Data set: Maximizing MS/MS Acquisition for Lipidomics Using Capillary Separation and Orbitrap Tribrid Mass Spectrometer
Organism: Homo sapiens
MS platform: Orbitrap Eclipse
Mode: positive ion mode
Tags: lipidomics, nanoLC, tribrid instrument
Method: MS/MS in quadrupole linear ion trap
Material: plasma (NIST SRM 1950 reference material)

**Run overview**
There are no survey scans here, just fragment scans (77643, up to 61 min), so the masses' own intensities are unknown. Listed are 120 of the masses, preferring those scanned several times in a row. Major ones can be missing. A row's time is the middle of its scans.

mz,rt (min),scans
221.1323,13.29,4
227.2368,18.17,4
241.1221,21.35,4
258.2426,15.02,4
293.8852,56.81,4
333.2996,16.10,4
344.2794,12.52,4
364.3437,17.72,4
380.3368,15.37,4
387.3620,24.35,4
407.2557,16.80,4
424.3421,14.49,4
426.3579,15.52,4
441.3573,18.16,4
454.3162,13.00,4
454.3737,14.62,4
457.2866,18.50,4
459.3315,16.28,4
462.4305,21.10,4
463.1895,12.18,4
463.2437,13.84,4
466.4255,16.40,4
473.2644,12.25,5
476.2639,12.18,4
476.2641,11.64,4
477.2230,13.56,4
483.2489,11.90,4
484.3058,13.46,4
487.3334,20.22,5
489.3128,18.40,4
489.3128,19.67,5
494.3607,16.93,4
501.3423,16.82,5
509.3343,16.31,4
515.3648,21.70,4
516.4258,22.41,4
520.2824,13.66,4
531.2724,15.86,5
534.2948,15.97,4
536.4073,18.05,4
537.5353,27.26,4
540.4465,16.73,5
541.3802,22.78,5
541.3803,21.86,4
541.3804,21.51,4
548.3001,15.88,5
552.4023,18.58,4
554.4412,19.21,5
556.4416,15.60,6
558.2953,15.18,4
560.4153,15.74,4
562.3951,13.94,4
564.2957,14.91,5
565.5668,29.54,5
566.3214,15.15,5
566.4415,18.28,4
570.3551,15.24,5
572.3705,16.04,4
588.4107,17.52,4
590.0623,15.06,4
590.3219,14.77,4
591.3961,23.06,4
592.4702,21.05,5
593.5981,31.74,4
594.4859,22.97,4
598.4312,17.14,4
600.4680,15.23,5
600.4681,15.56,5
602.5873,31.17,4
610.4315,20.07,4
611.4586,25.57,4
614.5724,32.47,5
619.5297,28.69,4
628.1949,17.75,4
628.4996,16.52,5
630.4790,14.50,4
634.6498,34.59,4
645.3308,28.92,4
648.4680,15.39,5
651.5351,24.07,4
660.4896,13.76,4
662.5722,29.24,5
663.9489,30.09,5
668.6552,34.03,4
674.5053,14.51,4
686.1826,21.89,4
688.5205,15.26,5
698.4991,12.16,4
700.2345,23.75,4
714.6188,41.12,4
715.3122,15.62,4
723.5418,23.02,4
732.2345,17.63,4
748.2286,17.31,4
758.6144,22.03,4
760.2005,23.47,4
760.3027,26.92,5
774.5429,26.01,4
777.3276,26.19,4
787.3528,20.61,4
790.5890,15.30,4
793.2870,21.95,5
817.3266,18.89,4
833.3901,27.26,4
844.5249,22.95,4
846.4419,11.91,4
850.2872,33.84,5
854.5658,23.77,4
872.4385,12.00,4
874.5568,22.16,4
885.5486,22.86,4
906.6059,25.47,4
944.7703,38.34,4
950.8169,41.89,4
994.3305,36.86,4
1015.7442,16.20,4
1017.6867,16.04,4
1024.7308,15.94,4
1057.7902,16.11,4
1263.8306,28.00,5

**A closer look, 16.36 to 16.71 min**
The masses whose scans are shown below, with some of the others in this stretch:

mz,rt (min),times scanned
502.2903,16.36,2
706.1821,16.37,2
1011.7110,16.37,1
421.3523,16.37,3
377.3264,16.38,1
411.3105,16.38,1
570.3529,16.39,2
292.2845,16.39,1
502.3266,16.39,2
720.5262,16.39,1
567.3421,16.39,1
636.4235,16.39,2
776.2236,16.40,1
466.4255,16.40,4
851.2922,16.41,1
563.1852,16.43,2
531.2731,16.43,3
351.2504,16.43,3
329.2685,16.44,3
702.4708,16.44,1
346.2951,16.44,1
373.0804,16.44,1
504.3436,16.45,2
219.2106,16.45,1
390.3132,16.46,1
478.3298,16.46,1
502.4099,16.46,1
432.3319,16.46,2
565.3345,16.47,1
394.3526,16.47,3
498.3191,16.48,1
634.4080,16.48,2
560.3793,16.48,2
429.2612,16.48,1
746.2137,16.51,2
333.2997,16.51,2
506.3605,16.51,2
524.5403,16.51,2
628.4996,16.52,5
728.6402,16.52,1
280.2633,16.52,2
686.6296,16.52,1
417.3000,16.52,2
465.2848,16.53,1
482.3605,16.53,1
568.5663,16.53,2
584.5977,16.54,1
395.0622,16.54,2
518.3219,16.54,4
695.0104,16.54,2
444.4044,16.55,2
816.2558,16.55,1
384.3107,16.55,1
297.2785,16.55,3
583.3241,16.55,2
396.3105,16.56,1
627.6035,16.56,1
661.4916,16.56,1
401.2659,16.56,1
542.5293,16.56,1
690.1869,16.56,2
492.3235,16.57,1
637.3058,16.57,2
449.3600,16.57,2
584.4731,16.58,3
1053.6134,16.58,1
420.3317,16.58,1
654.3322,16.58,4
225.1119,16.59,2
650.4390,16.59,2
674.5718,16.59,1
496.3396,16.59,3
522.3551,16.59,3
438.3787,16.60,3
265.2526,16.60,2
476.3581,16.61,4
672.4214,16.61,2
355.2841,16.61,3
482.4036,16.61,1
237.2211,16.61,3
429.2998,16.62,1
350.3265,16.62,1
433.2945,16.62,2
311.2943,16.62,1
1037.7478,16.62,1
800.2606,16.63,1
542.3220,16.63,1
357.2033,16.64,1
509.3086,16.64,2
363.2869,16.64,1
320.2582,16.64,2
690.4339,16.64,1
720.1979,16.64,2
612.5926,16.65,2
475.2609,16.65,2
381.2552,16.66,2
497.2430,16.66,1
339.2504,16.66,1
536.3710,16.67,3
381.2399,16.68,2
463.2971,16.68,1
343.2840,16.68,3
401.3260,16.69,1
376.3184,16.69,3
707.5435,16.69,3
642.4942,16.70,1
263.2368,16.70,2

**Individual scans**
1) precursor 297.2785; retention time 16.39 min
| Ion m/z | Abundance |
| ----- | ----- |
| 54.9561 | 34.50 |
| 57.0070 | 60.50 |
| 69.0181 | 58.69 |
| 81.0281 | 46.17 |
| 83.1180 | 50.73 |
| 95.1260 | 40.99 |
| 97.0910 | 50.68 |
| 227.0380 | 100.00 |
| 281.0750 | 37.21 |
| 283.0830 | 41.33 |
The ion is C19H37O2+. This scan alone may not settle the call. Some main peaks are unassigned, so the spectrum may be mixed.

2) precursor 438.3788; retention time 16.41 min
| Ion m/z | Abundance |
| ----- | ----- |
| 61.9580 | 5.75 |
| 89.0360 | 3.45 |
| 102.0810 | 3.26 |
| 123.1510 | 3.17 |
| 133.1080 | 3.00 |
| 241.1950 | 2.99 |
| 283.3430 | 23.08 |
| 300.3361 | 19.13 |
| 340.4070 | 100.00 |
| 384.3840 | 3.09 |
The ion is C23H52NO6+. This scan alone may not settle the call. Some main peaks are unassigned, so the spectrum may be mixed.

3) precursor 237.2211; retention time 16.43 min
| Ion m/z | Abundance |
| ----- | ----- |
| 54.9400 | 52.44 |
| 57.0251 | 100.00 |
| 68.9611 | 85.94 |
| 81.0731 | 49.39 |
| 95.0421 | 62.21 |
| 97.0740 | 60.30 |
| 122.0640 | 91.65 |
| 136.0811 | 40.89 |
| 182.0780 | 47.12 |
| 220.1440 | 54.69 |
Unknown.

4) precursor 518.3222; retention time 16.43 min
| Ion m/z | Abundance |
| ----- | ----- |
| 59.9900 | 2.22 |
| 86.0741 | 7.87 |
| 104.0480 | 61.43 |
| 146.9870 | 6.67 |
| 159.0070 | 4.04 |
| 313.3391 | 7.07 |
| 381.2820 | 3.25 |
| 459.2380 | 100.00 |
The ion is C24H50NNaO7P+.

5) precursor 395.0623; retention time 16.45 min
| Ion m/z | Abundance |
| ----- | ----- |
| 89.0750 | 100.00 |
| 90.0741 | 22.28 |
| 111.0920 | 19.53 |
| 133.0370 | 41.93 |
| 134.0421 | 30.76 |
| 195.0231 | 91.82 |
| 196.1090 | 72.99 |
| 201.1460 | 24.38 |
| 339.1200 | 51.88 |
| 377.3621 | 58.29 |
No confident match or formula.

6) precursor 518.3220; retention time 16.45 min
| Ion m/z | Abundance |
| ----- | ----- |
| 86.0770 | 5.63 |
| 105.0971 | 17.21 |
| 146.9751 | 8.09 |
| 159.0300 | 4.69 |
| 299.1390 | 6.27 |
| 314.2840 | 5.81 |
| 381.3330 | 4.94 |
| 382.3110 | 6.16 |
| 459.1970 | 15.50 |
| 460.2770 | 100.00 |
Tentatively the lipid LPC 16:0 (C24H50NO7P, [M+Na]+). This scan alone may not settle the call. Estimated probability 0.60.
Peak formulas, by exact mass: 460.2770: C21H44NNaO6P+ | 381.3330: C22H46NaO3+ | 314.2840: C22H36N+

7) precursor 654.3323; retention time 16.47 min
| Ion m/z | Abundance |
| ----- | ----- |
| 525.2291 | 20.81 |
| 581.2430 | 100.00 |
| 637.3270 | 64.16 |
Best ion formula, uncertain: C33H54NO8P2+. This scan alone may not settle the call. Estimated probability 0.83.
Peak formulas, by exact mass: 637.3270: C33H53NO7P2+• | 581.2430: C29H43O8P2+ | 525.2291: C30H39O4P2+

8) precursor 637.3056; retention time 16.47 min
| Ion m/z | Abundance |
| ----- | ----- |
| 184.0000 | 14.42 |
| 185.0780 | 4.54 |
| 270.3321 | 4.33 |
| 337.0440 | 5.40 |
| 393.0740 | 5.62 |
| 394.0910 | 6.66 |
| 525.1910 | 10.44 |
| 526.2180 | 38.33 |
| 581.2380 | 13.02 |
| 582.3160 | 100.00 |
Best ion formula, uncertain: C37H43FN2NaO5+. This scan alone may not settle the call. Some main peaks are unassigned, so the spectrum may be mixed.

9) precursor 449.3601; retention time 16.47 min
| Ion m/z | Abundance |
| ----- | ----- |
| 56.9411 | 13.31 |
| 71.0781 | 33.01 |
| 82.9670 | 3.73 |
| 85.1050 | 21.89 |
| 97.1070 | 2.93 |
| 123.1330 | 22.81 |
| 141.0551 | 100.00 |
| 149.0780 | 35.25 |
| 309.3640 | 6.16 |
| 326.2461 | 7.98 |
Best ion formula, uncertain: C26H50NaO4+. Another ion of the same compound would help confirm this. Some main peaks are unassigned, so the spectrum may be mixed.

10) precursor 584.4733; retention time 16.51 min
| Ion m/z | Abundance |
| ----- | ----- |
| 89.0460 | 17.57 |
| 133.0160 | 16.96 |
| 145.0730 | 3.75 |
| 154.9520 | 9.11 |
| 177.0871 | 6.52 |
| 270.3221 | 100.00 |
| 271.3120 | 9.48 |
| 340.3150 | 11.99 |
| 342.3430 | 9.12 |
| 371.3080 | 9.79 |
The ion is C30H66NO9+. This scan alone may not settle the call. Some main peaks are unassigned, so the spectrum may be mixed.

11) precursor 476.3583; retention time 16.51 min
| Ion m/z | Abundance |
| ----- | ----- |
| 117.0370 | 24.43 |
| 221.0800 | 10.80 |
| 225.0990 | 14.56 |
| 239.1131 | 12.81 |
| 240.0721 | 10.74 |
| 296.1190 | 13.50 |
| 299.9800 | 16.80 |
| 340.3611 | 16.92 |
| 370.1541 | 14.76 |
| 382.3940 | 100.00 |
Reads as siloxane background ion. This scan alone may not settle the call. Estimated probability 0.93.

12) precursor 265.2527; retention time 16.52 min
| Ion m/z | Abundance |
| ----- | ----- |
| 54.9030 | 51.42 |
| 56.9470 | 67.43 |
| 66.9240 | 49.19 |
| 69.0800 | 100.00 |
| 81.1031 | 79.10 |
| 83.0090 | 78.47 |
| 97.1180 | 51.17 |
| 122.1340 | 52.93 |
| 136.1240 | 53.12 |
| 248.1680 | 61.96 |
The ion is C18H33O+. This scan alone may not settle the call. Some main peaks are unassigned, so the spectrum may be mixed.

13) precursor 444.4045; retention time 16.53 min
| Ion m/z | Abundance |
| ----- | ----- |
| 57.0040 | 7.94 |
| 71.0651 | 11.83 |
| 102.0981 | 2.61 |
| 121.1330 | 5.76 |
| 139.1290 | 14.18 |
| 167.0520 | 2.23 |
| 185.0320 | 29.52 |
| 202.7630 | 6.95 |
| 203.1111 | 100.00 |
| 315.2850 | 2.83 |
The ion is C26H54NO4+. This scan alone may not settle the call. Some main peaks are unassigned, so the spectrum may be mixed.

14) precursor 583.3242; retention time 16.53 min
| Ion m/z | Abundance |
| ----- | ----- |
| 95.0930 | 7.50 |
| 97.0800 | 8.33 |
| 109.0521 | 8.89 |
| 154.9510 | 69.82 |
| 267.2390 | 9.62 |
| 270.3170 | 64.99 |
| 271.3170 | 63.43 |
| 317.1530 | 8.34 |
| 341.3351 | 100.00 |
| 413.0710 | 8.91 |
Best ion formula, uncertain: C27H52O11P+. This scan alone may not settle the call. Some main peaks are unassigned, so the spectrum may be mixed.

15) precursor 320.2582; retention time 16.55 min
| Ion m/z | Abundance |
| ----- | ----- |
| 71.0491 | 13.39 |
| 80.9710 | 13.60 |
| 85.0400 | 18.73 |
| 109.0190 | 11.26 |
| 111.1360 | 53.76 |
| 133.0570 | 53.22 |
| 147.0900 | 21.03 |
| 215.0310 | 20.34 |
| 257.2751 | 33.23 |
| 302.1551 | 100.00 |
Best ion formula, uncertain: C20H34NO2+. Some main peaks are unassigned, so the spectrum may be mixed.

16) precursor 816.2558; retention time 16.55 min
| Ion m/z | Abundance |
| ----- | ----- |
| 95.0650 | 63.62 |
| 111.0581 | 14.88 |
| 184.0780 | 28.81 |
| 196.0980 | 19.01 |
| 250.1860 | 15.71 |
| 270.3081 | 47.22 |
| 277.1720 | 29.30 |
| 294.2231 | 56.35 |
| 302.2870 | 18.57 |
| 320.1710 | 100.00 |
Unknown.

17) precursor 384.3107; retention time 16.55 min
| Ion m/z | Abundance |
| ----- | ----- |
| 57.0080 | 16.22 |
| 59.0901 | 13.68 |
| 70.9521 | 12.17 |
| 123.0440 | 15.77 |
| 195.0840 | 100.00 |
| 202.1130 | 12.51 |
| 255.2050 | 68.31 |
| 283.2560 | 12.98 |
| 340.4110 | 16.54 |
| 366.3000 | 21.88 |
Best ion formula, uncertain: C22H42NO4+. Some main peaks are unassigned, so the spectrum may be mixed.

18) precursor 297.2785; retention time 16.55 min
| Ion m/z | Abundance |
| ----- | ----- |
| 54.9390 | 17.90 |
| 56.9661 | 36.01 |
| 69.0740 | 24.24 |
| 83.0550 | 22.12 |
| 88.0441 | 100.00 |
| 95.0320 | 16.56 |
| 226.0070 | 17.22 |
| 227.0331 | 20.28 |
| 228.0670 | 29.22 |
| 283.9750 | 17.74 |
The ion is C19H37O2+. This scan alone may not settle the call. Some main peaks are unassigned, so the spectrum may be mixed.

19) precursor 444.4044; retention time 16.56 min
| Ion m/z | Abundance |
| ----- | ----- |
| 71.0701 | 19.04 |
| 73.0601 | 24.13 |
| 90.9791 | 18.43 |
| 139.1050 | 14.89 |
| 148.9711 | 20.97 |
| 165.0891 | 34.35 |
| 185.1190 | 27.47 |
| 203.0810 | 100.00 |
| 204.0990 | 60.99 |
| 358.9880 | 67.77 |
Best ion formula, uncertain: C26H54NO4+. Some main peaks are unassigned, so the spectrum may be mixed.

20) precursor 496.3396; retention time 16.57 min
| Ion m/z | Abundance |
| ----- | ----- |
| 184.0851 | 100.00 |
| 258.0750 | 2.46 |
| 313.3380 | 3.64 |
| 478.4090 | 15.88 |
Best ion formula, uncertain: C24H51NO7P+. Estimated probability 0.76.

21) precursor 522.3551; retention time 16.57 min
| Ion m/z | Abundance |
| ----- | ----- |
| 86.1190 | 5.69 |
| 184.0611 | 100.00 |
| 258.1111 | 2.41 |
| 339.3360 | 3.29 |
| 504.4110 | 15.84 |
The ion is C26H53NO7P+. This scan alone may not settle the call.

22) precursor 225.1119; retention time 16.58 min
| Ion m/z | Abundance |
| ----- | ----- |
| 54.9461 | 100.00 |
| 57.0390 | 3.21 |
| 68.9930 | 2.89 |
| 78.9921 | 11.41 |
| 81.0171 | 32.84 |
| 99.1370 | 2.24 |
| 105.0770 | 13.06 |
The ion is C12H17O4+. This scan alone may not settle the call.

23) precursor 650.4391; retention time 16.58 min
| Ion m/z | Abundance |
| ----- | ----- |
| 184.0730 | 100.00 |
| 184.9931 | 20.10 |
Probably PC 25:1;O, C33H64NO9P, as [M+H]+. Estimated probability 0.79.
Peak formulas, by exact mass: 184.0730: C5H15NO4P+

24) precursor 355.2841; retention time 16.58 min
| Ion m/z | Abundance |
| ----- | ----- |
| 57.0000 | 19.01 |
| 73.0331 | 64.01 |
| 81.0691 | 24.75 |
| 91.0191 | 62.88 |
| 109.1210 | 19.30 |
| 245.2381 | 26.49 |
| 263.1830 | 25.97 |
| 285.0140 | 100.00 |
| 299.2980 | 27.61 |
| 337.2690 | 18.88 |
Best ion formula, uncertain: C21H39O4+. Some main peaks are unassigned, so the spectrum may be mixed.

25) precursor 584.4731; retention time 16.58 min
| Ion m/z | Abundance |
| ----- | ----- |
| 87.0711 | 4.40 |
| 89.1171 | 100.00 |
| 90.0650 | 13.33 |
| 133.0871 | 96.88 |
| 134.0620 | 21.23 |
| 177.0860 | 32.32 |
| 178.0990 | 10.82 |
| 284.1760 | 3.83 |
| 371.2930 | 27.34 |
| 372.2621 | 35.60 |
The ion is C30H66NO9+. This scan alone may not settle the call.

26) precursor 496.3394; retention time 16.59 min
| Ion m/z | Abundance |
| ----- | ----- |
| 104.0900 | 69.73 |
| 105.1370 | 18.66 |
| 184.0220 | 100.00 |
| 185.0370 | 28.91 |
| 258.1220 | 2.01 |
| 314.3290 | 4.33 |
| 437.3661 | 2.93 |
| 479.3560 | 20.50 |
Best ion formula, uncertain: C24H51NO7P+. This scan alone may not settle the call. Some main peaks are unassigned, so the spectrum may be mixed.

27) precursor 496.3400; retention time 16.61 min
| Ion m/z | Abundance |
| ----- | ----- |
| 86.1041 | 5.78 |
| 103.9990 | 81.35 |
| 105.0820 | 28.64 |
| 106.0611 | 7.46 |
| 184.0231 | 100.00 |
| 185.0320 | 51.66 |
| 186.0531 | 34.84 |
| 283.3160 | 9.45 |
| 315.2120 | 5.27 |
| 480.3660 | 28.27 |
Best ion formula, uncertain: C24H51NO7P+.

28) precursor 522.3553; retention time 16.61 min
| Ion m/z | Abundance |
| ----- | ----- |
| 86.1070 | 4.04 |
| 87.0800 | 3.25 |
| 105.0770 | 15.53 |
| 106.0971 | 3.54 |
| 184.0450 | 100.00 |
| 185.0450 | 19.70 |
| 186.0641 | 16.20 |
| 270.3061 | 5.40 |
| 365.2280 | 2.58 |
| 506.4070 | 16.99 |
Best ion formula, uncertain: C26H53NO7P+.

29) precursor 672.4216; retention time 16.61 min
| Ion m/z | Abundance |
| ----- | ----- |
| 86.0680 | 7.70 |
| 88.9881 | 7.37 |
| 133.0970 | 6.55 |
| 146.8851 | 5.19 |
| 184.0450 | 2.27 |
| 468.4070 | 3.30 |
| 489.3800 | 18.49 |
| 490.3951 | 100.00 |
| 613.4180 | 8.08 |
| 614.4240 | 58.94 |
Best ion formula, uncertain: C33H64NNaO9P+. This scan alone may not settle the call.

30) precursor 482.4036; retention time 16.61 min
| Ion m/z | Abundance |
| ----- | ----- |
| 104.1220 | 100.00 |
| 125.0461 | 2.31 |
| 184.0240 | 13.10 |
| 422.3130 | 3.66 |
Best ion formula, uncertain: C25H56NO7+. This scan alone may not settle the call. Some main peaks are unassigned, so the spectrum may be mixed.

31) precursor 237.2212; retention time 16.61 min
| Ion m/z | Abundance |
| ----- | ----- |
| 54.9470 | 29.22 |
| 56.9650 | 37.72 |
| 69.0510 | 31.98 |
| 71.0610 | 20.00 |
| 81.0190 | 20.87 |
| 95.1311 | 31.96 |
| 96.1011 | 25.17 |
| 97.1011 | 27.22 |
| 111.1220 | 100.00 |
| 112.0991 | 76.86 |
Best ion formula, uncertain: C16H29O+. Some main peaks are unassigned, so the spectrum may be mixed.

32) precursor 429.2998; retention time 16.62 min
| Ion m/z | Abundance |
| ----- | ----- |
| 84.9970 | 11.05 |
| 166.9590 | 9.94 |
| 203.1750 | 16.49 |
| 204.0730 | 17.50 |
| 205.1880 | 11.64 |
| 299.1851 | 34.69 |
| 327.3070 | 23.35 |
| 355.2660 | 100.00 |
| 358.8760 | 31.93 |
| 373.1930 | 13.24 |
Best ion formula, uncertain: C27H41O4+.

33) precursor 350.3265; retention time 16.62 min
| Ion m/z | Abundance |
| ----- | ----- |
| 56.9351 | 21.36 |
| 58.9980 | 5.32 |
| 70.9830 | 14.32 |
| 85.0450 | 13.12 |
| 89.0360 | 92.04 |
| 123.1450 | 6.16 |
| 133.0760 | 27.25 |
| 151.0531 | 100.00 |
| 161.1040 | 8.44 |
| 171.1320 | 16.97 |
Unassigned.

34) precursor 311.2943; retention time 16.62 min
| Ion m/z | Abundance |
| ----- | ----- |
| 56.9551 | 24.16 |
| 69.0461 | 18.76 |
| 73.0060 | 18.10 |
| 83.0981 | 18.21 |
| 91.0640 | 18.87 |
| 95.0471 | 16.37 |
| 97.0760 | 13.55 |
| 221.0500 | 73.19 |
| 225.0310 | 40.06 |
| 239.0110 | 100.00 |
Best ion formula, uncertain: C20H39O2+. Some main peaks are unassigned, so the spectrum may be mixed.

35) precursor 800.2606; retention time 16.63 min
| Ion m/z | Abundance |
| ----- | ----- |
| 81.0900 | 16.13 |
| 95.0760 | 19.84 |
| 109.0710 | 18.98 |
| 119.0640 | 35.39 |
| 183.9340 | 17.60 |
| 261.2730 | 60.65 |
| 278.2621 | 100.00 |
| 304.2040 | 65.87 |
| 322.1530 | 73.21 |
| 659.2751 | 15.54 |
Not annotated.

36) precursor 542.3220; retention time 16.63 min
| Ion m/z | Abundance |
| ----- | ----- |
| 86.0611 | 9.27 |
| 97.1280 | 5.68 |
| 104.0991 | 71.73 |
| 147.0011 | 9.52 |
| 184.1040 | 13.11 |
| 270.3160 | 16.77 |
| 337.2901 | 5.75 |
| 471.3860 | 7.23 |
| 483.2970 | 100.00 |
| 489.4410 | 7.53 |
The ion is C26H50NNaO7P+. Another ion of the same compound would help confirm this. Some main peaks are unassigned, so the spectrum may be mixed.

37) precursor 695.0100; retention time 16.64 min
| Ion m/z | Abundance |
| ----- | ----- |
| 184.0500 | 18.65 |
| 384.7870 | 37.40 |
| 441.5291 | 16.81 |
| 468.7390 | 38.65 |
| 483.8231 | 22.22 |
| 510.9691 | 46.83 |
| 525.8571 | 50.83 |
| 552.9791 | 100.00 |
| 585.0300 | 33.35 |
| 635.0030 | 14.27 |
Reads as inorganic or metal-containing ion. Estimated probability 0.65.

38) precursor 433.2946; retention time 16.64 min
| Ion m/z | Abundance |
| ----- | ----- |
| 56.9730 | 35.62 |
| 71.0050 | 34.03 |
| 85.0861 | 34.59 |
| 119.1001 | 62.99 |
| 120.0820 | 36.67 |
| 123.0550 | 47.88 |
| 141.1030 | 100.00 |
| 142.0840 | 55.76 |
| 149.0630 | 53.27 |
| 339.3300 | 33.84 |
Not annotated.

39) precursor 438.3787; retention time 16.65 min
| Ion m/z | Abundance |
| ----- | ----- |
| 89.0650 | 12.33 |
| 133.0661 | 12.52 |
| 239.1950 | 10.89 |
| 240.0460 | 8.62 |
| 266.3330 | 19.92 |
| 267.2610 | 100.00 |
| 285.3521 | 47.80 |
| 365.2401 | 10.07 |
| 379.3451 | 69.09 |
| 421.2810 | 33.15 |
The ion is C23H52NO6+. This scan alone may not settle the call.

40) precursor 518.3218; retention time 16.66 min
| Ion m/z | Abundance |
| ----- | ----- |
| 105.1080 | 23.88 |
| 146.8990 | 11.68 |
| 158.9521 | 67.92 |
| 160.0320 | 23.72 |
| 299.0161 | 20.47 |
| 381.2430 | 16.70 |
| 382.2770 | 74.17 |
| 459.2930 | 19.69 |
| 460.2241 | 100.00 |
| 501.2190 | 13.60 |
Best ion formula, uncertain: C24H50NNaO7P+.

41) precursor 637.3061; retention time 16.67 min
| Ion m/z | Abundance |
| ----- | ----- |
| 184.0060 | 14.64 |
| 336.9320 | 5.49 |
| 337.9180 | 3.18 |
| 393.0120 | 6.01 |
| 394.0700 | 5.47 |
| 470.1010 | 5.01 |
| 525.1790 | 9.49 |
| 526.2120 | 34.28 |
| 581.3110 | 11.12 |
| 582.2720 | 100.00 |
Best ion formula, uncertain: C33H51O8P2+. Another ion of the same compound would help confirm this.

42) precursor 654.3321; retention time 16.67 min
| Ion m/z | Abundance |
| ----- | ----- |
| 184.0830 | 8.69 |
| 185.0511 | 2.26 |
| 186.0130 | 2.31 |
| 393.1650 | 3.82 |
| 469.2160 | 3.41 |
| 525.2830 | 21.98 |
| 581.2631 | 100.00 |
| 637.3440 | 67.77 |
Best ion formula, uncertain: C33H54NO8P2+. This scan alone may not settle the call. Estimated probability 0.82.
Peak formulas, by exact mass: 581.2631: C29H45NO7P2+•

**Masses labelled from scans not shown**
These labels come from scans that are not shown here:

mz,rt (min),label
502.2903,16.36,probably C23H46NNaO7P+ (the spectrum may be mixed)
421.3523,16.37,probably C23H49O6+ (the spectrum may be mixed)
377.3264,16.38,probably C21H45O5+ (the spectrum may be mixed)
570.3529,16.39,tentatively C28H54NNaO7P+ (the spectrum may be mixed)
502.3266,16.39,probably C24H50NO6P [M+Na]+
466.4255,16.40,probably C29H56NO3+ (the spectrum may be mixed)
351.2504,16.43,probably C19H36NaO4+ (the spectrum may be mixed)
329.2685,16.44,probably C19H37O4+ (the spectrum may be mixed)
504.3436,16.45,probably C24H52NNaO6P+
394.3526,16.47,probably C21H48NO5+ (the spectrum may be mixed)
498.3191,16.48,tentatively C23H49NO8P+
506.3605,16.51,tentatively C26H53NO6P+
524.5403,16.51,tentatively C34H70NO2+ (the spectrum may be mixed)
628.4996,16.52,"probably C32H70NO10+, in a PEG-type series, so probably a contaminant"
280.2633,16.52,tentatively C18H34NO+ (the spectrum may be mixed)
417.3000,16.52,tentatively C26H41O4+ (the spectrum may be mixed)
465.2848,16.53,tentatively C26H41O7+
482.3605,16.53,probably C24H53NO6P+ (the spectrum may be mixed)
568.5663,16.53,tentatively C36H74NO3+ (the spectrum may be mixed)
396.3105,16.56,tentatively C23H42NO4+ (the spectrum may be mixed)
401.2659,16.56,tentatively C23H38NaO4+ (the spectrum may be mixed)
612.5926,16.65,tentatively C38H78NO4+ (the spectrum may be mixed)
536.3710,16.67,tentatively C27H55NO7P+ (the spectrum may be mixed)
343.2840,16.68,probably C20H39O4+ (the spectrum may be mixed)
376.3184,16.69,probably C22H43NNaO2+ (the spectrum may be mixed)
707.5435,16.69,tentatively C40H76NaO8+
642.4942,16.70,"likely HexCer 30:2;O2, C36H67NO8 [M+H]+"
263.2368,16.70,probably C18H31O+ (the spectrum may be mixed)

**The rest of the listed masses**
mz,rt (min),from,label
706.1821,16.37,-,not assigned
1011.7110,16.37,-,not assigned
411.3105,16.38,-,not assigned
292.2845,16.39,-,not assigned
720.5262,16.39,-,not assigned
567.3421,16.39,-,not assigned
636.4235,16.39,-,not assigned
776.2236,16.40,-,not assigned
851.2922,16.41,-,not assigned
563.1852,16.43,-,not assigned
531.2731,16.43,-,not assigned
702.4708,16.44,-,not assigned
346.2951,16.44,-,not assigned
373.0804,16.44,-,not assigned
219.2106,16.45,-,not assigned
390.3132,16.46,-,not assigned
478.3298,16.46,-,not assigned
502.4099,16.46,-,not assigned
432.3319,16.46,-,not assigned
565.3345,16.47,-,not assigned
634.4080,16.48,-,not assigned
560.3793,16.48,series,"probably a PEG-type polymer or detergent, one of a series 44.026 Da apart in neutral mass"
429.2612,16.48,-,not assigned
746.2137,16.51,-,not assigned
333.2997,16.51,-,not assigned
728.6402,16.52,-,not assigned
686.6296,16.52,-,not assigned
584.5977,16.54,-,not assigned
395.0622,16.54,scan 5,not assigned
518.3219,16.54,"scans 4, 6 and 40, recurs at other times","tentatively LPC 16:0, C24H50NO7P [M+Na]+ (perhaps background, or a peak's tail)"
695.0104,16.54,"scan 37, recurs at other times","probably an inorganic or metal-containing ion (perhaps background, or a peak's tail)"
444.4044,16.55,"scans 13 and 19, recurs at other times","probably C26H54NO4+ (the spectrum may be mixed) (perhaps background, or a peak's tail)"
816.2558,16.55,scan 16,not assigned
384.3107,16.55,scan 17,tentatively C22H42NO4+ (the spectrum may be mixed)
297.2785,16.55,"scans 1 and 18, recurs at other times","probably C19H37O2+ (the spectrum may be mixed) (perhaps background, or a peak's tail)"
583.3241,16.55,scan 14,tentatively C27H52O11P+ (the spectrum may be mixed)
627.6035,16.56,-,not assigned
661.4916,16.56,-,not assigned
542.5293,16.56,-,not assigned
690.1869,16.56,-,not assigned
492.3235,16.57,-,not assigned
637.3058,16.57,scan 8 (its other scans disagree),tentatively C37H43FN2NaO5+ (the spectrum may be mixed)
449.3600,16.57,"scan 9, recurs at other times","tentatively C26H50NaO4+ (the spectrum may be mixed) (perhaps background, or a peak's tail)"
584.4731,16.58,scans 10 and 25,"probably C30H66NO9+ (the spectrum may be mixed), in a PEG-type series, so probably a contaminant"
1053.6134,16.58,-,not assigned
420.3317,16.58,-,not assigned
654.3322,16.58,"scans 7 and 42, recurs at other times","tentatively C33H54NO8P2+ (perhaps background, or a peak's tail)"
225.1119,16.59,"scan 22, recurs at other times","probably C12H17O4+ (perhaps background, or a peak's tail)"
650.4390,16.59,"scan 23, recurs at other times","likely PC 25:1;O, C33H64NO9P [M+H]+ (perhaps background, or a peak's tail)"
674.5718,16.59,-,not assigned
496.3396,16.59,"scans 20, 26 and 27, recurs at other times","tentatively C24H51NO7P+ (perhaps background, or a peak's tail)"
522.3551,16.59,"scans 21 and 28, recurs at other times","probably C26H53NO7P+ (perhaps background, or a peak's tail)"
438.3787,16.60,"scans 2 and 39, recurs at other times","probably C23H52NO6+ (the spectrum may be mixed) (perhaps background, or a peak's tail)"
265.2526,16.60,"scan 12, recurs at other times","probably C18H33O+ (the spectrum may be mixed) (perhaps background, or a peak's tail)"
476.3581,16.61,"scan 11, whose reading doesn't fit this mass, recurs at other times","not assigned (perhaps background, or a peak's tail)"
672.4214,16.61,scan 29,tentatively C33H64NNaO9P+
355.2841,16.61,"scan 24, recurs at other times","tentatively C21H39O4+ (the spectrum may be mixed) (perhaps background, or a peak's tail)"
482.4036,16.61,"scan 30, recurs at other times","tentatively C25H56NO7+ (the spectrum may be mixed) (perhaps background, or a peak's tail)"
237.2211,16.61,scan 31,tentatively C16H29O+ (the spectrum may be mixed)
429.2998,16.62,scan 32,tentatively C27H41O4+
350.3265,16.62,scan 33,not assigned
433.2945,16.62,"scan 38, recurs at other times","not assigned (perhaps background, or a peak's tail)"
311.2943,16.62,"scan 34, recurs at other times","tentatively C20H39O2+ (the spectrum may be mixed) (perhaps background, or a peak's tail)"
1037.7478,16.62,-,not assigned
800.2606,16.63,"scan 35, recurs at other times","not assigned (perhaps background, or a peak's tail)"
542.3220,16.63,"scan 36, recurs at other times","probably C26H50NNaO7P+ (the spectrum may be mixed) (perhaps background, or a peak's tail)"
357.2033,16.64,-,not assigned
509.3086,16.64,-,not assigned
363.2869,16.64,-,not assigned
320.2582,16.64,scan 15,tentatively C20H34NO2+ (the spectrum may be mixed)
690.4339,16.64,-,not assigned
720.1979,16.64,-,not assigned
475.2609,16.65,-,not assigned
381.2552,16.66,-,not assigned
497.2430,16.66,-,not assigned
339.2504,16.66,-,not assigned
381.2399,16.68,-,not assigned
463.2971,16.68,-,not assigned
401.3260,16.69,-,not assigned